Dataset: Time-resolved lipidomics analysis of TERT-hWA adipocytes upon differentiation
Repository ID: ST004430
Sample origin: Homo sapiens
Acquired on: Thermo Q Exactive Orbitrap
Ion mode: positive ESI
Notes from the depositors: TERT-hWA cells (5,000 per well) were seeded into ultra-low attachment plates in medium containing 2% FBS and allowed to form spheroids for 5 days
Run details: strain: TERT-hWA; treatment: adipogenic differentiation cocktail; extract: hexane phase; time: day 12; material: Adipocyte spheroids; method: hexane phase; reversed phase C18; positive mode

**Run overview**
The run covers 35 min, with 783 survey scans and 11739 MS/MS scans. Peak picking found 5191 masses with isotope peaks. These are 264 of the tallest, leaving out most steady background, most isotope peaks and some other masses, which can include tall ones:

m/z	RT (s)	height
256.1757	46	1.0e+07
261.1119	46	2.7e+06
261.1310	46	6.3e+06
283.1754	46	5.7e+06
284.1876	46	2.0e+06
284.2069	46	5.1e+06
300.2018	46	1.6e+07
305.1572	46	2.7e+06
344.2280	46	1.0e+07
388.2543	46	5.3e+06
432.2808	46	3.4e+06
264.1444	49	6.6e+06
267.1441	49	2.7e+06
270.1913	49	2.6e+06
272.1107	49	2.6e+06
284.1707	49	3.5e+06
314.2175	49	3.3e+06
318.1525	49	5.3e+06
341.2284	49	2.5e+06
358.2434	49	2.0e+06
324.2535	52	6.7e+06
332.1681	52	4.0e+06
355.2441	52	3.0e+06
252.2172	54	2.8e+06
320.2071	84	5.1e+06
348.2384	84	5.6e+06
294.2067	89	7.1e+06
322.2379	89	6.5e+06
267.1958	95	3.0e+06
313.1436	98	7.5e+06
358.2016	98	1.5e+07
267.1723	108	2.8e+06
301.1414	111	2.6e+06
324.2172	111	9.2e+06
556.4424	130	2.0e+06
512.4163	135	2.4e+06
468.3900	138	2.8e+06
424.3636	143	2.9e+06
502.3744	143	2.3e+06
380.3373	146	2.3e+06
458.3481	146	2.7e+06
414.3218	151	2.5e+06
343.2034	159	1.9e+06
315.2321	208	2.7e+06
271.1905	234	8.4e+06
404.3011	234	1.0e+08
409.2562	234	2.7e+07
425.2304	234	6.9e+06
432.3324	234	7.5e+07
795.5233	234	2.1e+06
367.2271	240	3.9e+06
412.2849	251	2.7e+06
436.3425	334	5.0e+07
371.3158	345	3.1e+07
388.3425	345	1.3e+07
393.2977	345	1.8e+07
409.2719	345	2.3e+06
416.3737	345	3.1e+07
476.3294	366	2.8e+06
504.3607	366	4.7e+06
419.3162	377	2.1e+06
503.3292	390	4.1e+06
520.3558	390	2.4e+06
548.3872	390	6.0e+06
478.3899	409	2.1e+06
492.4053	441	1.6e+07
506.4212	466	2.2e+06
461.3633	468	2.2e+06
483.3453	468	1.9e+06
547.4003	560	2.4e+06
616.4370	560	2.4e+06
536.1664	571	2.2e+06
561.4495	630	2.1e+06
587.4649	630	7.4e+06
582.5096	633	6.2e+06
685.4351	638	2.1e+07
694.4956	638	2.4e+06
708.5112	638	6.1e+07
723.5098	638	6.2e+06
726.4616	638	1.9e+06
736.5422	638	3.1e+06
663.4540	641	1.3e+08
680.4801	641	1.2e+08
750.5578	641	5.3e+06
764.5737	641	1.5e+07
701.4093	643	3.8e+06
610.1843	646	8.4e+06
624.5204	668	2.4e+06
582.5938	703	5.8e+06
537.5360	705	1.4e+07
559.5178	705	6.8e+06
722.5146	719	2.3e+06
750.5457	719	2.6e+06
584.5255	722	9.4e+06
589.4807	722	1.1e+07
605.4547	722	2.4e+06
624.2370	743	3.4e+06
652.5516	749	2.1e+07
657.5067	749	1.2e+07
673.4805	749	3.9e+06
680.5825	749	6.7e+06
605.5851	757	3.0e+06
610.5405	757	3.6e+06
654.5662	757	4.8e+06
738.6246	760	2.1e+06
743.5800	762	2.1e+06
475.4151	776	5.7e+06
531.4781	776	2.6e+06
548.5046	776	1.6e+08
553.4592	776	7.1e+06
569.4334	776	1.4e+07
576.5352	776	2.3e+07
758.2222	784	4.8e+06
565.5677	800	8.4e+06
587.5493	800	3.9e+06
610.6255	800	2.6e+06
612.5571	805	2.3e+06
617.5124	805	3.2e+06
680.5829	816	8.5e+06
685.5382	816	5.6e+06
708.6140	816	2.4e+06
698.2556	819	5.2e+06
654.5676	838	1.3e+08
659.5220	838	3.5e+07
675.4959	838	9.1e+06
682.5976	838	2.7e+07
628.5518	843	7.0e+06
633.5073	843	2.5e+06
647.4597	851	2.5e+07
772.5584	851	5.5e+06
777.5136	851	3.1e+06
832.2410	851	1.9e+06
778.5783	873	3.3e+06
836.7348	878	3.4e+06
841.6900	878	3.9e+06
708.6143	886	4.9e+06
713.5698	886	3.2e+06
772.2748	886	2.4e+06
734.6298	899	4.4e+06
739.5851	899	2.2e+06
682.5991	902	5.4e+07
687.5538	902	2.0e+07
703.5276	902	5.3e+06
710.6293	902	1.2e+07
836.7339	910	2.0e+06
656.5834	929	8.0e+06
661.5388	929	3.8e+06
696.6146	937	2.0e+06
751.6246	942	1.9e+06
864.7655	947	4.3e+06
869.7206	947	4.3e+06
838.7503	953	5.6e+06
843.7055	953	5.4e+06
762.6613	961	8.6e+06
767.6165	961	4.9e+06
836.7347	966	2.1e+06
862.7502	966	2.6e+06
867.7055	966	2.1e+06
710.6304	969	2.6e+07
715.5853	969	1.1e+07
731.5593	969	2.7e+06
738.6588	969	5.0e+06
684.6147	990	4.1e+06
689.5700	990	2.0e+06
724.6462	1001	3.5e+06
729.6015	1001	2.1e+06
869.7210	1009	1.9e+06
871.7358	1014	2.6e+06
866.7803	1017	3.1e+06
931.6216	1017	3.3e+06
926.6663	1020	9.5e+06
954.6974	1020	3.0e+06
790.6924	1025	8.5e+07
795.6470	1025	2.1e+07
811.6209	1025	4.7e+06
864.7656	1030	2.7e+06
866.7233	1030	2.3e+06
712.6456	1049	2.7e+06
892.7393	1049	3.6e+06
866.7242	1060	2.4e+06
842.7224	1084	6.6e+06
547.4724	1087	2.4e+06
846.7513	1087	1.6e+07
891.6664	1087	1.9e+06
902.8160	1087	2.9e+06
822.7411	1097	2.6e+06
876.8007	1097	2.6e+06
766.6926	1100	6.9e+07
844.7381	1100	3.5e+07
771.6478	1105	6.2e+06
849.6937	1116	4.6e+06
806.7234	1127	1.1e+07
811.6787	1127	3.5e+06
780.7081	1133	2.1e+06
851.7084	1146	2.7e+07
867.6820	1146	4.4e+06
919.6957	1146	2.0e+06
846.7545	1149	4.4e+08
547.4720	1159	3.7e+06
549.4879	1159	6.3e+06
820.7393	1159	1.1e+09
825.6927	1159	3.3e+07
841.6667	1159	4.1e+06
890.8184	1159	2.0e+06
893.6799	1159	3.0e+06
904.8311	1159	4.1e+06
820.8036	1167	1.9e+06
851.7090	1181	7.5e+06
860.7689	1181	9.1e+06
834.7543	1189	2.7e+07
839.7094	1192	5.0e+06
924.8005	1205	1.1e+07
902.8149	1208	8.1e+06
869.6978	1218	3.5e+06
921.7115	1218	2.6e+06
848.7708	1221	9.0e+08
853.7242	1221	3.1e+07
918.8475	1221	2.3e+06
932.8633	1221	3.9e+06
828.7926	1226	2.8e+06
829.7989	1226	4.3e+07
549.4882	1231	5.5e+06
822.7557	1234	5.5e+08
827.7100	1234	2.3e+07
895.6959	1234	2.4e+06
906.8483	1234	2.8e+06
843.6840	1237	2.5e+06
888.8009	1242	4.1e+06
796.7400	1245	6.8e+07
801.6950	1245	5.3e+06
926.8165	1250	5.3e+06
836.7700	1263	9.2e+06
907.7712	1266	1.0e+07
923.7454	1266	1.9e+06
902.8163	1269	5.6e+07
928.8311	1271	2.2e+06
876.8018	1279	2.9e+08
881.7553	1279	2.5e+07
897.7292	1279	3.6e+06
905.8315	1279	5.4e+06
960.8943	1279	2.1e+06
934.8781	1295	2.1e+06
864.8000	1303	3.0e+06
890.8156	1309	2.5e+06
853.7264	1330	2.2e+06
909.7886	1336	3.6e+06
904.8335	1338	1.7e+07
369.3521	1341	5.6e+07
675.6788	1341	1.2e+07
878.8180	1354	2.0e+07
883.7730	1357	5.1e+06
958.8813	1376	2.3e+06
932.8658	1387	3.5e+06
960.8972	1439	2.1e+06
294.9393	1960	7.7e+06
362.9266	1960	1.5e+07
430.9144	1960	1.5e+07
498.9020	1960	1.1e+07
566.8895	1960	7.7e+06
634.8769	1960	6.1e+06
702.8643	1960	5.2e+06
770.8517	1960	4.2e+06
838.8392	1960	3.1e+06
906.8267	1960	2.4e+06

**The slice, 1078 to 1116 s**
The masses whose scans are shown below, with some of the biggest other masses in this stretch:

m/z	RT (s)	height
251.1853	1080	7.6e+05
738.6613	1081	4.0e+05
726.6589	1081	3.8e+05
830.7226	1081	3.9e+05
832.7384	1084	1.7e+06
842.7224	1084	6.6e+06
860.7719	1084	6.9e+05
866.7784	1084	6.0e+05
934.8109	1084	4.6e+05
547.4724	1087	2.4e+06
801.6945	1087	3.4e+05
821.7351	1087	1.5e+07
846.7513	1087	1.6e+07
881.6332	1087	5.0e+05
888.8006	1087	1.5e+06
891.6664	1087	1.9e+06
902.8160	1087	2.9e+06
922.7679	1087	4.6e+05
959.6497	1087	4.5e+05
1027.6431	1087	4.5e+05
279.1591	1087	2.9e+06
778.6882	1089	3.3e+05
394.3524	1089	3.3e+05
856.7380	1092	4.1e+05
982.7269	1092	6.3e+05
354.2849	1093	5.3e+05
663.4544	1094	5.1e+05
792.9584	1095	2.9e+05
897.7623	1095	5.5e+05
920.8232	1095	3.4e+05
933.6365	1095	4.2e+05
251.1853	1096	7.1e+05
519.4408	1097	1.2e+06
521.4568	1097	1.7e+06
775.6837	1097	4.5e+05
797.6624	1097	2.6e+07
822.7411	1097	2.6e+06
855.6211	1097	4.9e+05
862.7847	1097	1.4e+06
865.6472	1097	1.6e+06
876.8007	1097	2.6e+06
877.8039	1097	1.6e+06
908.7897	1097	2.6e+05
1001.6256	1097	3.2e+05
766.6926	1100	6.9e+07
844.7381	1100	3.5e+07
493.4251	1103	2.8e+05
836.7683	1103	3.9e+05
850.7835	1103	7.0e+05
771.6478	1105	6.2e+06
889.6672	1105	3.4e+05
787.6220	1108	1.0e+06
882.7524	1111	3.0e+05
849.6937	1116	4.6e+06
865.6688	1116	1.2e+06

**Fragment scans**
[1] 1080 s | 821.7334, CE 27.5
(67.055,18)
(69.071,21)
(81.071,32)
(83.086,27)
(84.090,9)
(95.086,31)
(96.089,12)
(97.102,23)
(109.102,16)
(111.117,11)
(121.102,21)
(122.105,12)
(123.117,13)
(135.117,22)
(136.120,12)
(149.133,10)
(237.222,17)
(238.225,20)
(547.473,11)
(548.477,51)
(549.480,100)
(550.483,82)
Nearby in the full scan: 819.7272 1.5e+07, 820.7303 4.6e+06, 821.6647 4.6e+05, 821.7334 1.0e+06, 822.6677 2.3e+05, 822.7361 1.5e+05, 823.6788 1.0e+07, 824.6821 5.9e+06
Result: Ion formula C50H97N2O6+; adduct and structure open. This ion alone may not settle the call.
Peaks:
- 549.480 C34H63NO4+•
- 237.222 C16H29O+
- 149.133 C11H17+
- 135.117 C10H15+
- 123.117 C9H15+
- 121.102 C9H13+
- 111.117 C8H15+
- 109.102 C8H13+
- 97.102 C7H13+
- 95.086 C7H11+
- 83.086 C6H11+
- 81.071 C6H9+
- 69.071 C5H9+
- 67.055 C5H7+

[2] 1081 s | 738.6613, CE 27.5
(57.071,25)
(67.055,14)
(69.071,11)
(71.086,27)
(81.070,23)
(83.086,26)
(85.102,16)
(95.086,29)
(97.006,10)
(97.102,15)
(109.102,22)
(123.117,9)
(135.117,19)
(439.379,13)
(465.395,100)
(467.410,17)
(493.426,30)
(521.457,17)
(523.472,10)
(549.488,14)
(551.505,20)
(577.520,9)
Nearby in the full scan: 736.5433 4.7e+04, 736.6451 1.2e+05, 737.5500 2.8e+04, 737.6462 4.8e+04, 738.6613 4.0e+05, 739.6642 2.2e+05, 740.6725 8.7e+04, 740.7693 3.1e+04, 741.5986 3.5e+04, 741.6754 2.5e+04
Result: Lipid: TG 42:1 (C45H84O6, [M+NH4]+).
Peaks:
- 577.520 C37H69O4+
- 551.505 C35H67O4+
- 549.488 C35H65O4+
- 521.457 C33H61O4+
- 493.426 C31H57O4+
- 467.410 C29H55O4+
- 465.395 C29H53O4+
- 439.379 C27H51O4+
- 135.117 C10H15+
- 123.117 C9H15+
- 109.102 C8H13+
- 97.102 C7H13+
- 95.086 C7H11+
- 85.102 C6H13+
- 83.086 C6H11+
- 81.070 C6H9+
- 71.086 C5H11+
- 69.071 C5H9+
- 67.055 C5H7+
- 57.071 C4H9+

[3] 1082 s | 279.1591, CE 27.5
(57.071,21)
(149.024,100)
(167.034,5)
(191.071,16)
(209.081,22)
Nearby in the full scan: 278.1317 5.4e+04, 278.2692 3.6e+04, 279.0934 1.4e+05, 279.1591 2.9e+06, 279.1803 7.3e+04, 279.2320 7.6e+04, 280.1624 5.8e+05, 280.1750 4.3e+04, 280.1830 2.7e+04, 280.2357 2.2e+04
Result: C16H23O4+; most likely C16H22O4 as [M+H]+. No structure assigned. Likely class: Benzene and substituted derivatives.
Ranked candidates for C16H22O4 [M+H]+:
- 2-O-pentan-2-yl 1-O-propyl benzene-1,2-dicarboxylate, CCCOC(=O)c1ccccc1C(=O)OC(C)CCC: 0.06
- Dibutyl phthalate, CCCCOC(=O)c1ccccc1C(=O)OCCCC: 0.04
- Diisobutyl phthalate, CC(C)COC(=O)c1ccccc1C(=O)OCC(C)C: 0.03
- other: 0.87
Peaks:
- 209.081 C11H13O4+ (loss of C5H10)
- 191.071 C11H11O3+ (loss of C5H12O)
- 167.034 C8H7O4+
- 149.024 C8H5O3+
- 57.071 C4H9+

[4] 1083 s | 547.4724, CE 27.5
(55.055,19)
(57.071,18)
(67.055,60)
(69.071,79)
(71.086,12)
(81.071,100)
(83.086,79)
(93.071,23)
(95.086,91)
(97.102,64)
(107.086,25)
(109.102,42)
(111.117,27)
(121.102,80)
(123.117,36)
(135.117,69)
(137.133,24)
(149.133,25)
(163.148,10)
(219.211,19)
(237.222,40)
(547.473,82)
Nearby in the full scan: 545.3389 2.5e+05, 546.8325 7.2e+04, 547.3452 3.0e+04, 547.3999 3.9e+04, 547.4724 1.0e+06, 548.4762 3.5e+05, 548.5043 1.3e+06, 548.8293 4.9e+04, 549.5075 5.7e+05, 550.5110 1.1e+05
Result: Ion formula C35H63O4+; adduct and structure open. Likely class: Glycerolipids.
Peaks:
- 547.473 precursor
- 237.222 C16H29O+
- 219.211 C16H27+
- 163.148 C12H19+
- 149.133 C11H17+
- 137.133 C10H17+
- 135.117 C10H15+
- 123.117 C9H15+
- 121.102 C9H13+
- 111.117 C8H15+
- 109.102 C8H13+
- 107.086 C8H11+
- 97.102 C7H13+
- 95.086 C7H11+
- 93.071 C7H9+
- 83.086 C6H11+
- 81.071 C6H9+
- 71.086 C5H11+
- 69.071 C5H9+
- 67.055 C5H7+
- 57.071 C4H9+
- 55.055 C4H7+

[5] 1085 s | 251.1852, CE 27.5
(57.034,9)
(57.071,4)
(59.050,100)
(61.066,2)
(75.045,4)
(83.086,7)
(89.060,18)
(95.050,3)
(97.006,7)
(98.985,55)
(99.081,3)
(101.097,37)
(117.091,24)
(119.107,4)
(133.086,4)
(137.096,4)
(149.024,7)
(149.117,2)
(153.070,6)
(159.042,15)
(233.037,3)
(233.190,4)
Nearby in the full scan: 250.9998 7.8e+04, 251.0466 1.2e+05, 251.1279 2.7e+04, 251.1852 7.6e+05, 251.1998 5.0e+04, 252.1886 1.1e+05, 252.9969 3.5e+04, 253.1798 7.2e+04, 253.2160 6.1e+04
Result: C12H27O5+; most likely C12H26O5 as [M+H]+. No structure assigned. Likely class: Organooxygen compounds.
Ranked candidates for C12H26O5 [M+H]+:
- Tetrapropylene glycol, CC(O)COC(C)COC(C)COC(C)CO: 0.31
- 1-[2-[2-(2-hydroxypropoxy)propoxy]propoxy]propan-2-ol, CC(O)COCC(C)OCC(C)OCC(C)O: 0.06
- 3-[3-[3-(3-hydroxypropoxy)propoxy]propoxy]propan-1-ol, OCCCOCCCOCCCOCCCO: 0.05
- CC(O)COC(C)COCC(C)OCC(C)O: 0.03
- other: 0.55
Peaks:
- 117.091 C6H13O2+
- 101.097 C6H13O+
- 89.060 C4H9O2+
- 83.086 C6H11+
- 75.045 C3H7O2+
- 59.050 C3H7O+
- 57.034 C3H5O+

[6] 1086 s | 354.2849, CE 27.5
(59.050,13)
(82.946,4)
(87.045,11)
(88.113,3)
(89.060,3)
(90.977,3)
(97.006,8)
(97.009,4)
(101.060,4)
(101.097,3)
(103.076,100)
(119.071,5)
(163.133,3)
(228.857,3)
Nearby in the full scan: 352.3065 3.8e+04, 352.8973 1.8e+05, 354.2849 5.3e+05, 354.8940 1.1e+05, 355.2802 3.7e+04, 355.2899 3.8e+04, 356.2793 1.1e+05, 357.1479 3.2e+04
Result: C17H40NO6+; most likely C17H36O6 as [M+NH4]+. No structure assigned. Likely class: Organooxygen compounds.
Ranked candidates for C17H36O6 [M+NH4]+:
- CCCCOCCOCCOCOCCOCCOCCCC: 0.24
- other: 0.76
Peaks:
- 119.071 C5H11O3+
- 103.076 C5H11O2+
- 101.060 C5H9O2+
- 87.045 C4H7O2+
- 59.050 C3H7O+

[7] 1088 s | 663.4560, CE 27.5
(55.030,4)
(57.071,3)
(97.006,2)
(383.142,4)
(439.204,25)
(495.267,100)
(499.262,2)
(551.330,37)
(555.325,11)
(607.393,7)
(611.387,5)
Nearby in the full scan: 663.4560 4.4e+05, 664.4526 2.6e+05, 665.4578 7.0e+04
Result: [M+H]+, C42H63O4P, CC(C)(C)c1ccc(OP(=O)(Oc2ccc(C(C)(C)C)cc2C(C)(C)C)Oc2ccc(C(C)(C)C)cc2C(C)(C)C)c(C(C)(C)C)c1, Tris(2,4-di-tert-butylphenyl)phosphate [level 2]. (Organic acids and derivatives / Organic phosphoric acids and derivatives).
Peaks:
- 607.393 C38H56O4P+ (loss of C4H8)
- 551.330 C34H48O4P+
- 495.267 C30H40O4P+
- 439.204 C26H32O4P+
- 383.142 C22H24O4P+

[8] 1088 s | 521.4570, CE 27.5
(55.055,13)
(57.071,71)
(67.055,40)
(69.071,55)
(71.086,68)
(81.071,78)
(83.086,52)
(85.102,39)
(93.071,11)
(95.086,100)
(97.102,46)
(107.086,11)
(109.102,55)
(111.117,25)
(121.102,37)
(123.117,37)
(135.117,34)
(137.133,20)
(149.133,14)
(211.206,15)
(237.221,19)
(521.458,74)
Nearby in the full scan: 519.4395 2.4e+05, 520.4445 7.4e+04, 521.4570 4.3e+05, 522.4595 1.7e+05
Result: Ion formula C33H61O4+; adduct and structure open. Likely class: Glycerolipids.
Peaks:
- 521.458 precursor
- 237.221 C16H29O+
- 211.206 C14H27O+
- 149.133 C11H17+
- 137.133 C10H17+
- 135.117 C10H15+
- 123.117 C9H15+
- 121.102 C9H13+
- 111.117 C8H15+
- 109.102 C8H13+
- 107.086 C8H11+
- 97.102 C7H13+
- 95.086 C7H11+
- 93.071 C7H9+
- 85.102 C6H13+
- 83.086 C6H11+
- 81.071 C6H9+
- 71.086 C5H11+
- 69.071 C5H9+
- 67.055 C5H7+
- 57.071 C4H9+
- 55.055 C4H7+

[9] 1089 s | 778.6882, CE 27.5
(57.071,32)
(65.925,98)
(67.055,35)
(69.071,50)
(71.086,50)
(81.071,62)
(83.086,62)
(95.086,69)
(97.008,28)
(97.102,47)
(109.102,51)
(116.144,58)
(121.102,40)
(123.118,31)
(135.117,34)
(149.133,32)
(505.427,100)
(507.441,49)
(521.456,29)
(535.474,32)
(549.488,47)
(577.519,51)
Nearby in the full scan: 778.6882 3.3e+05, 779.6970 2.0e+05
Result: Ion formula C48H92NO6+; adduct and structure open.
Peaks:
- 577.519 C37H69O4+
- 549.488 C35H65O4+
- 535.474 C34H63O4+
- 507.441 C32H59O4+
- 505.427 C32H57O4+
- 149.133 C11H17+
- 135.117 C10H15+
- 123.118 C9H15+
- 121.102 C9H13+
- 109.102 C8H13+
- 97.102 C7H13+
- 95.086 C7H11+
- 83.086 C6H11+
- 81.071 C6H9+
- 71.086 C5H11+
- 69.071 C5H9+
- 67.055 C5H7+
- 57.071 C4H9+

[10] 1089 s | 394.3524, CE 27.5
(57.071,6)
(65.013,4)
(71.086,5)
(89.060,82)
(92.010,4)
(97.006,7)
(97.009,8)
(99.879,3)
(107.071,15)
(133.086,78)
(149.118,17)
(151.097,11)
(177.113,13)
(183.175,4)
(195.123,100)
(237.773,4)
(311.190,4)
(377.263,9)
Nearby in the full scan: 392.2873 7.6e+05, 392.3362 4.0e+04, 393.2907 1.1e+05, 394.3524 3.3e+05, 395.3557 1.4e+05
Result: C21H48NO5+; most likely C21H44O5 as [M+NH4]+. No structure assigned. Likely class: Organooxygen compounds.
Ranked candidates for C21H44O5 [M+NH4]+:
- 2-[2-[2-(2-tridecoxyethoxy)ethoxy]ethoxy]ethanol, CCCCCCCCCCCCCOCCOCCOCCOCCO: 0.13
- 2-[2-[2-(2-tridecan-7-yloxyethoxy)ethoxy]ethoxy]ethanol, CCCCCCC(CCCCCC)OCCOCCOCCOCCO: 0.06
- CCCCCCCCCCCC(C)OCCOCCOCCOCCO (in silico): 0.04
- other: 0.77
Peaks:
- 195.123 C8H19O5+
- 183.175 C12H23O+
- 151.097 C6H15O4+
- 149.118 C7H17O3+
- 107.071 C4H11O3+
- 71.086 C5H11+
- 57.071 C4H9+

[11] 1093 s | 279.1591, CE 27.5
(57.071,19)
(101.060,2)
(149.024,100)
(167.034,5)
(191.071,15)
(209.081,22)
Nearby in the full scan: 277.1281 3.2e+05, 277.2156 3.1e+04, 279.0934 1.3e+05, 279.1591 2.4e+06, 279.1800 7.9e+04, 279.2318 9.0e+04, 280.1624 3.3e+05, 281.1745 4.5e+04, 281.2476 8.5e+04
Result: C16H23O4+; most likely C16H22O4 as [M+H]+. No structure assigned. Likely class: Benzene and substituted derivatives.
Ranked candidates for C16H22O4 [M+H]+:
- 2-O-pentan-2-yl 1-O-propyl benzene-1,2-dicarboxylate, CCCOC(=O)c1ccccc1C(=O)OC(C)CCC: 0.06
- Dibutyl phthalate, CCCCOC(=O)c1ccccc1C(=O)OCCCC: 0.04
- Diisobutyl phthalate, CC(C)COC(=O)c1ccccc1C(=O)OCC(C)C: 0.03
- other: 0.87
Peaks:
- 209.081 C11H13O4+ (loss of C5H10)
- 191.071 C11H11O3+ (loss of C5H12O)
- 167.034 C8H7O4+
- 149.024 C8H5O3+
- 57.071 C4H9+

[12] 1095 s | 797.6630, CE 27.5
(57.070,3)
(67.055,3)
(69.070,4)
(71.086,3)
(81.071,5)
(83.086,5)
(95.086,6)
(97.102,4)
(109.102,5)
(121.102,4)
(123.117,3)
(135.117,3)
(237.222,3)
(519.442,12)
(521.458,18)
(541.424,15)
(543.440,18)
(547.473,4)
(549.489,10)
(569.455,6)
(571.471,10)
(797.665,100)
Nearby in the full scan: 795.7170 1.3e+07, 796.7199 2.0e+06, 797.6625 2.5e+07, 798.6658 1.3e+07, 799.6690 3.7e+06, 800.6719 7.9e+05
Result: C49H90NaO6+; most likely C49H90O6 as [M+Na]+. No structure assigned. Likely class: Glycerolipids.
Peaks:
- 797.665 precursor
- 571.471 C35H64NaO4+
- 569.455 C35H62NaO4+
- 543.440 C33H60NaO4+
- 541.424 C33H58NaO4+
- 237.222 C16H29O+
- 135.117 C10H15+
- 123.117 C9H15+
- 121.102 C9H13+
- 109.102 C8H13+
- 97.102 C7H13+
- 95.086 C7H11+
- 83.086 C6H11+
- 81.071 C6H9+
- 71.086 C5H11+
- 69.070 C5H9+
- 67.055 C5H7+
- 57.070 C4H9+

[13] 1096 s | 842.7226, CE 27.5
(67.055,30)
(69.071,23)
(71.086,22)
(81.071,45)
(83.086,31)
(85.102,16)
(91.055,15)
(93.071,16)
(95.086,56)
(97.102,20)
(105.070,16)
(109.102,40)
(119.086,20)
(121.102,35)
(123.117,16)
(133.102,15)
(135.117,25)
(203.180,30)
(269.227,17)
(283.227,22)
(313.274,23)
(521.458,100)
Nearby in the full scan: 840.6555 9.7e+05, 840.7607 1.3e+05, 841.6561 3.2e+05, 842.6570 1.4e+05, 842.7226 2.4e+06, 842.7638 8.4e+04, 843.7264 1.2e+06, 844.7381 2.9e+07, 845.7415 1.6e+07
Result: Lipid: TG 50:5 (C53H92O6, [M+NH4]+).
Peaks:
- 521.458 C33H61O4+
- 313.274 C19H37O3+
- 283.227 C17H31O3+
- 269.227 C20H29+
- 203.180 C15H23+
- 135.117 C10H15+
- 133.102 C10H13+
- 123.117 C9H15+
- 121.102 C9H13+
- 119.086 C9H11+
- 109.102 C8H13+
- 105.070 C8H9+
- 97.102 C7H13+
- 95.086 C7H11+
- 93.071 C7H9+
- 91.055 C7H7+
- 85.102 C6H13+
- 83.086 C6H11+
- 81.071 C6H9+
- 71.086 C5H11+
- 69.071 C5H9+
- 67.055 C5H7+

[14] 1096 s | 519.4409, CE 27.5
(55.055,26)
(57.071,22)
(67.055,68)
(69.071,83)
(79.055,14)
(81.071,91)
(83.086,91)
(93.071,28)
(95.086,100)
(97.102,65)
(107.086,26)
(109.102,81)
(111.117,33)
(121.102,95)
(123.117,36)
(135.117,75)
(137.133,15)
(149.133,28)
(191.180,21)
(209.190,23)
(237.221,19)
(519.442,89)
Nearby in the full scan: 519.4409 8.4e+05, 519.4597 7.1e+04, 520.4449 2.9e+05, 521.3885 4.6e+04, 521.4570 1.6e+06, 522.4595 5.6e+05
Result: Elutes with scan 12, which has this ion among its fragments, so it may be a piece formed before the scan. Without that clue: Ion formula C33H59O4+; adduct and structure open. Likely class: Glycerolipids.
Peaks:
- 519.442 precursor
- 237.221 C16H29O+
- 209.190 C14H25O+
- 191.180 C14H23+
- 149.133 C11H17+
- 137.133 C10H17+
- 135.117 C10H15+
- 123.117 C9H15+
- 121.102 C9H13+
- 111.117 C8H15+
- 109.102 C8H13+
- 107.086 C8H11+
- 97.102 C7H13+
- 95.086 C7H11+
- 93.071 C7H9+
- 83.086 C6H11+
- 81.071 C6H9+
- 79.055 C6H7+
- 69.071 C5H9+
- 67.055 C5H7+
- 57.071 C4H9+
- 55.055 C4H7+

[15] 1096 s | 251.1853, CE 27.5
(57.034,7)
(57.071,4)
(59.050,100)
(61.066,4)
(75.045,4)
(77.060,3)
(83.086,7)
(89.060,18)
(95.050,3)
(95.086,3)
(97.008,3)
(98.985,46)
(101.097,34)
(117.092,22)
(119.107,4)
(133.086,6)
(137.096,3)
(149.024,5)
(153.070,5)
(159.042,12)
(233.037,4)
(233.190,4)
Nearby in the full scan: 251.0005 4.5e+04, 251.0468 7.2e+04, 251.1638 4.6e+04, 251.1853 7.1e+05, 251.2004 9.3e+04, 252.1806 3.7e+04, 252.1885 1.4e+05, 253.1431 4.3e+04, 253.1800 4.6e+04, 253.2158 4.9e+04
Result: C12H27O5+; most likely C12H26O5 as [M+H]+. No structure assigned. Likely class: Organooxygen compounds.
Ranked candidates for C12H26O5 [M+H]+:
- Tetrapropylene glycol, CC(O)COC(C)COC(C)COC(C)CO: 0.31
- 1-[2-[2-(2-hydroxypropoxy)propoxy]propoxy]propan-2-ol, CC(O)COCC(C)OCC(C)OCC(C)O: 0.06
- 3-[3-[3-(3-hydroxypropoxy)propoxy]propoxy]propan-1-ol, OCCCOCCCOCCCOCCCO: 0.05
- CC(O)COC(C)COCC(C)OCC(C)O: 0.03
- other: 0.55
Peaks:
- 133.086 C6H13O3+
- 117.092 C6H13O2+
- 101.097 C6H13O+
- 89.060 C4H9O2+
- 83.086 C6H11+
- 59.050 C3H7O+
- 57.071 C4H9+
- 57.034 C3H5O+

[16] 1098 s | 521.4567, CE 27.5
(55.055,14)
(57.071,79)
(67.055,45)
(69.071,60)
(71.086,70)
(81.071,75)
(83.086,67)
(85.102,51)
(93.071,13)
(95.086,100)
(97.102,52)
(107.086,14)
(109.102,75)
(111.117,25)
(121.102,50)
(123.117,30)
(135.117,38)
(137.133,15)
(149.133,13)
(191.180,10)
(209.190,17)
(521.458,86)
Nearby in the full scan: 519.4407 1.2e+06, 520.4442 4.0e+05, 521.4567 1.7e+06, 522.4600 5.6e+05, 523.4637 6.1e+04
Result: Appears at about the same time as scan 12, which has this ion among its fragments, so it may be a piece formed before the scan. Without that clue: Ion formula C33H61O4+; adduct and structure open. Likely class: Glycerolipids.
Peaks:
- 521.458 precursor
- 209.190 C14H25O+
- 191.180 C14H23+
- 149.133 C11H17+
- 137.133 C10H17+
- 135.117 C10H15+
- 123.117 C9H15+
- 121.102 C9H13+
- 111.117 C8H15+
- 109.102 C8H13+
- 107.086 C8H11+
- 97.102 C7H13+
- 95.086 C7H11+
- 93.071 C7H9+
- 85.102 C6H13+
- 83.086 C6H11+
- 81.071 C6H9+
- 71.086 C5H11+
- 69.071 C5H9+
- 67.055 C5H7+
- 57.071 C4H9+
- 55.055 C4H7+

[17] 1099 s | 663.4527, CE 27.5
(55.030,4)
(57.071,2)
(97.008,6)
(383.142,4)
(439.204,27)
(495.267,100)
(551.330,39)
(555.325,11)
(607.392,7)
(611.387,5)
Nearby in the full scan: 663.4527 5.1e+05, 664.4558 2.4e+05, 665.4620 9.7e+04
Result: Neutral formula C42H63O4P ([M+H]+); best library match Tris(2,4-di-tert-butylphenyl)phosphate, SMILES CC(C)(C)c1ccc(OP(=O)(Oc2ccc(C(C)(C)C)cc2C(C)(C)C)Oc2ccc(C(C)(C)C)cc2C(C)(C)C)c(C(C)(C)C)c1.
Peaks:
- 607.392 C38H56O4P+ (loss of C4H8)
- 551.330 C34H48O4P+
- 495.267 C30H40O4P+
- 439.204 C26H32O4P+
- 383.142 C22H24O4P+

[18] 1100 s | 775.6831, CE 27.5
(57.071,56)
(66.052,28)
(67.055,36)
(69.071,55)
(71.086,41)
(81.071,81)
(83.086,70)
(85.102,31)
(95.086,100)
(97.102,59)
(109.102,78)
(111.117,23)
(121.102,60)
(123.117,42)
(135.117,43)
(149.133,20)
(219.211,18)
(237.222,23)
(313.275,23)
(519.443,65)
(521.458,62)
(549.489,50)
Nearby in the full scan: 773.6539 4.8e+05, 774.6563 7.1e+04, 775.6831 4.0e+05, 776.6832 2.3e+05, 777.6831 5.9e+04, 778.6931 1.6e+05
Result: C49H91O6+; most likely C49H90O6 as [M+H]+. No structure assigned. Likely class: Glycerolipids.
Peaks:
- 549.489 C35H65O4+
- 521.458 C33H61O4+
- 519.443 C33H59O4+
- 313.275 C19H37O3+
- 237.222 C16H29O+
- 219.211 C16H27+
- 149.133 C11H17+
- 135.117 C10H15+
- 123.117 C9H15+
- 121.102 C9H13+
- 111.117 C8H15+
- 109.102 C8H13+
- 97.102 C7H13+
- 95.086 C7H11+
- 85.102 C6H13+
- 83.086 C6H11+
- 81.071 C6H9+
- 71.086 C5H11+
- 69.071 C5H9+
- 67.055 C5H7+
- 57.071 C4H9+

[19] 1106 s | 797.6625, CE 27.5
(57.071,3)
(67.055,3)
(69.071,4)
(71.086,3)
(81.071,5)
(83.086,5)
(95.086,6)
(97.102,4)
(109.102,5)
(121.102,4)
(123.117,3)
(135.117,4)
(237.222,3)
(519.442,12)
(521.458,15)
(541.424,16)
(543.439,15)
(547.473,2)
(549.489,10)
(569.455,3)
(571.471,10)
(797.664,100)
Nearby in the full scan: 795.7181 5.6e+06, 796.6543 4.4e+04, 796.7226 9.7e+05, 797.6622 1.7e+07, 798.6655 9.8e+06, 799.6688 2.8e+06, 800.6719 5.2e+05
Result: C49H90NaO6+; most likely C49H90O6 as [M+Na]+. No structure assigned. Likely class: Glycerolipids.
Peaks:
- 797.664 precursor
- 571.471 C35H64NaO4+
- 569.455 C35H62NaO4+
- 543.439 C33H60NaO4+
- 541.424 C33H58NaO4+
- 237.222 C16H29O+
- 135.117 C10H15+
- 123.117 C9H15+
- 121.102 C9H13+
- 109.102 C8H13+
- 97.102 C7H13+
- 95.086 C7H11+
- 83.086 C6H11+
- 81.071 C6H9+
- 71.086 C5H11+
- 69.071 C5H9+
- 67.055 C5H7+
- 57.071 C4H9+

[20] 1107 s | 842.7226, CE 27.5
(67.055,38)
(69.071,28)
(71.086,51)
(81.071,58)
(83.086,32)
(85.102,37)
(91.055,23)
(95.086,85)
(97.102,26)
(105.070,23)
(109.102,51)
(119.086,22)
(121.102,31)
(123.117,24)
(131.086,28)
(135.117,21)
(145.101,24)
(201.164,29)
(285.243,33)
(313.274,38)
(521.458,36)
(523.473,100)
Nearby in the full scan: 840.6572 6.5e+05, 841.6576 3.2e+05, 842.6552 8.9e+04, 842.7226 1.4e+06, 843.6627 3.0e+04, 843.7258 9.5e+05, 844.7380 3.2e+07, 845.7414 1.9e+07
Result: C53H96NO6+; most likely C53H92O6 as [M+NH4]+. No structure assigned. Likely class: Glycerolipids.
Peaks:
- 523.473 C33H63O4+
- 521.458 C33H61O4+
- 313.274 C19H37O3+
- 285.243 C17H33O3+
- 201.164 C15H21+
- 145.101 C11H13+
- 135.117 C10H15+
- 131.086 C10H11+
- 123.117 C9H15+
- 121.102 C9H13+
- 119.086 C9H11+
- 109.102 C8H13+
- 105.070 C8H9+
- 97.102 C7H13+
- 95.086 C7H11+
- 91.055 C7H7+
- 85.102 C6H13+
- 83.086 C6H11+
- 81.071 C6H9+
- 71.086 C5H11+
- 69.071 C5H9+
- 67.055 C5H7+

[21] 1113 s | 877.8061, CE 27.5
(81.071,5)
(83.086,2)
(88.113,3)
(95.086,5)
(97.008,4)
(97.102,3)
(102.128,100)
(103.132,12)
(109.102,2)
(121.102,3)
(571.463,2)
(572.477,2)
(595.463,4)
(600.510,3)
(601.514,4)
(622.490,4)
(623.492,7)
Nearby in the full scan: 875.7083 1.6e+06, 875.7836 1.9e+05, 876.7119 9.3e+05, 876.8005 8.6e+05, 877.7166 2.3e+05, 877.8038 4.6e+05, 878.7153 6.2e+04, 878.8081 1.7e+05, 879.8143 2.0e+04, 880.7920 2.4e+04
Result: Tentative composition C55H106NO6+. What was isolated is the M+1 isotope of that ion.

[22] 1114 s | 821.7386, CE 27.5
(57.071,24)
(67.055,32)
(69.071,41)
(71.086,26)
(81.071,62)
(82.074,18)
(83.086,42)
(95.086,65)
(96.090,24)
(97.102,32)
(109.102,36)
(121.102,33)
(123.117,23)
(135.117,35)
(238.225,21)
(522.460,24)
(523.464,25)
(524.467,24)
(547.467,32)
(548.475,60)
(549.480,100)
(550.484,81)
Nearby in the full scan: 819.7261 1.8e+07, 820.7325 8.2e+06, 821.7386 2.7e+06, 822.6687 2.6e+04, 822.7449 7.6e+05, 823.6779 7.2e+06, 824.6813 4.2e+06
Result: Tentative composition C50H97N2O6+. This ion alone may not settle the call.
Peaks:
- 550.484 C34H64NO4+
- 549.480 C34H63NO4+•
- 524.467 C32H62NO4+
- 135.117 C10H15+
- 123.117 C9H15+
- 121.102 C9H13+
- 109.102 C8H13+
- 97.102 C7H13+
- 95.086 C7H11+
- 83.086 C6H11+
- 81.071 C6H9+
- 71.086 C5H11+
- 69.071 C5H9+
- 67.055 C5H7+
- 57.071 C4H9+

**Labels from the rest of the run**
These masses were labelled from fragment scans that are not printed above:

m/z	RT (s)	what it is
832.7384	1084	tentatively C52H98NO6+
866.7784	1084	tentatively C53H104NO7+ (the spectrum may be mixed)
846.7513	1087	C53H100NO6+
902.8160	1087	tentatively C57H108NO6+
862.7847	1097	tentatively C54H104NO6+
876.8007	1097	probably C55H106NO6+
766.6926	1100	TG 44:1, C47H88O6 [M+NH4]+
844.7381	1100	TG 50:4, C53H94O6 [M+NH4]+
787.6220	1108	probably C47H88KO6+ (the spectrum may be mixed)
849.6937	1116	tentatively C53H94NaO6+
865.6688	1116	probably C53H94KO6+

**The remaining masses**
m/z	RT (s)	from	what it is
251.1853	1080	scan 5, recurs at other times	probably C12H26O5 [M+H]+ (perhaps background, or a peak's tail)
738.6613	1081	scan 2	TG 42:1, C45H84O6 [M+NH4]+
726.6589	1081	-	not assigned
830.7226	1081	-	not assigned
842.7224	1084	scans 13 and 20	TG 50:5, C53H92O6 [M+NH4]+
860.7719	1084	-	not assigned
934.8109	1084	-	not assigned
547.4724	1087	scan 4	C35H63O4+
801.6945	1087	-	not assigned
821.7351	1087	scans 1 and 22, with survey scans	probably an isotope peak of 818.7236, and not the ion that its scan alone suggests
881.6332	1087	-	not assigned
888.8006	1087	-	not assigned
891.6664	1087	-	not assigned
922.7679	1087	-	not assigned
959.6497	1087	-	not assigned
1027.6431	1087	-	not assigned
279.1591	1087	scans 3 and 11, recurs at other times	probably C16H22O4 [M+H]+ (perhaps background, or a peak's tail)
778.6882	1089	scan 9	C48H92NO6+
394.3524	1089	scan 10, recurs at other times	probably C21H44O5 [M+NH4]+ (perhaps background, or a peak's tail)
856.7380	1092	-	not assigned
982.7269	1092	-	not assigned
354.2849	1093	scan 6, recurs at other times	probably C17H36O6 [M+NH4]+ (perhaps background, or a peak's tail)
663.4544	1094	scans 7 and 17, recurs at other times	putatively Tris(2,4-di-tert-butylphenyl)phosphate, C42H63O4P [M+H]+, usually a lab contaminant (perhaps background, or a peak's tail)
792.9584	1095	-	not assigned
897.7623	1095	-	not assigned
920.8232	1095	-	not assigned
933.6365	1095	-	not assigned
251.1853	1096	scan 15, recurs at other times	probably C12H26O5 [M+H]+ (perhaps background, or a peak's tail)
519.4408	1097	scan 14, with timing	C33H59O4+, probably an in-source fragment of the molecule that gives 797.6624 (C49H90O6)
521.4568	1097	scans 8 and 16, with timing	C33H61O4+, probably an in-source fragment of the molecule that gives 797.6624 (C49H90O6)
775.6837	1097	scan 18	probably C49H90O6 [M+H]+
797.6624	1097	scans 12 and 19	probably C49H90O6 [M+Na]+
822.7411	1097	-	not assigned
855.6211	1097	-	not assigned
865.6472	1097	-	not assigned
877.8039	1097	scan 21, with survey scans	probably an isotope peak of 876.8007
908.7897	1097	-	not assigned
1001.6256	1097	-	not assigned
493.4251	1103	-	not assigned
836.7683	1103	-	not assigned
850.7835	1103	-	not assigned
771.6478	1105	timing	probably [M+Na]+ of the molecule that gives 766.6926 (TG 44:1)
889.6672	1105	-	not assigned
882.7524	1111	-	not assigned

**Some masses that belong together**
- At 1097 s, 3 masses probably come from one molecule, C49H90O6: 797.6624 [M+Na]+, 519.4408 fragment and 521.4568 fragment.
- At 1100 s, 2 masses probably come from one molecule, TG 44:1 (C47H88O6): 766.6926 [M+NH4]+ and 771.6478 [M+Na]+.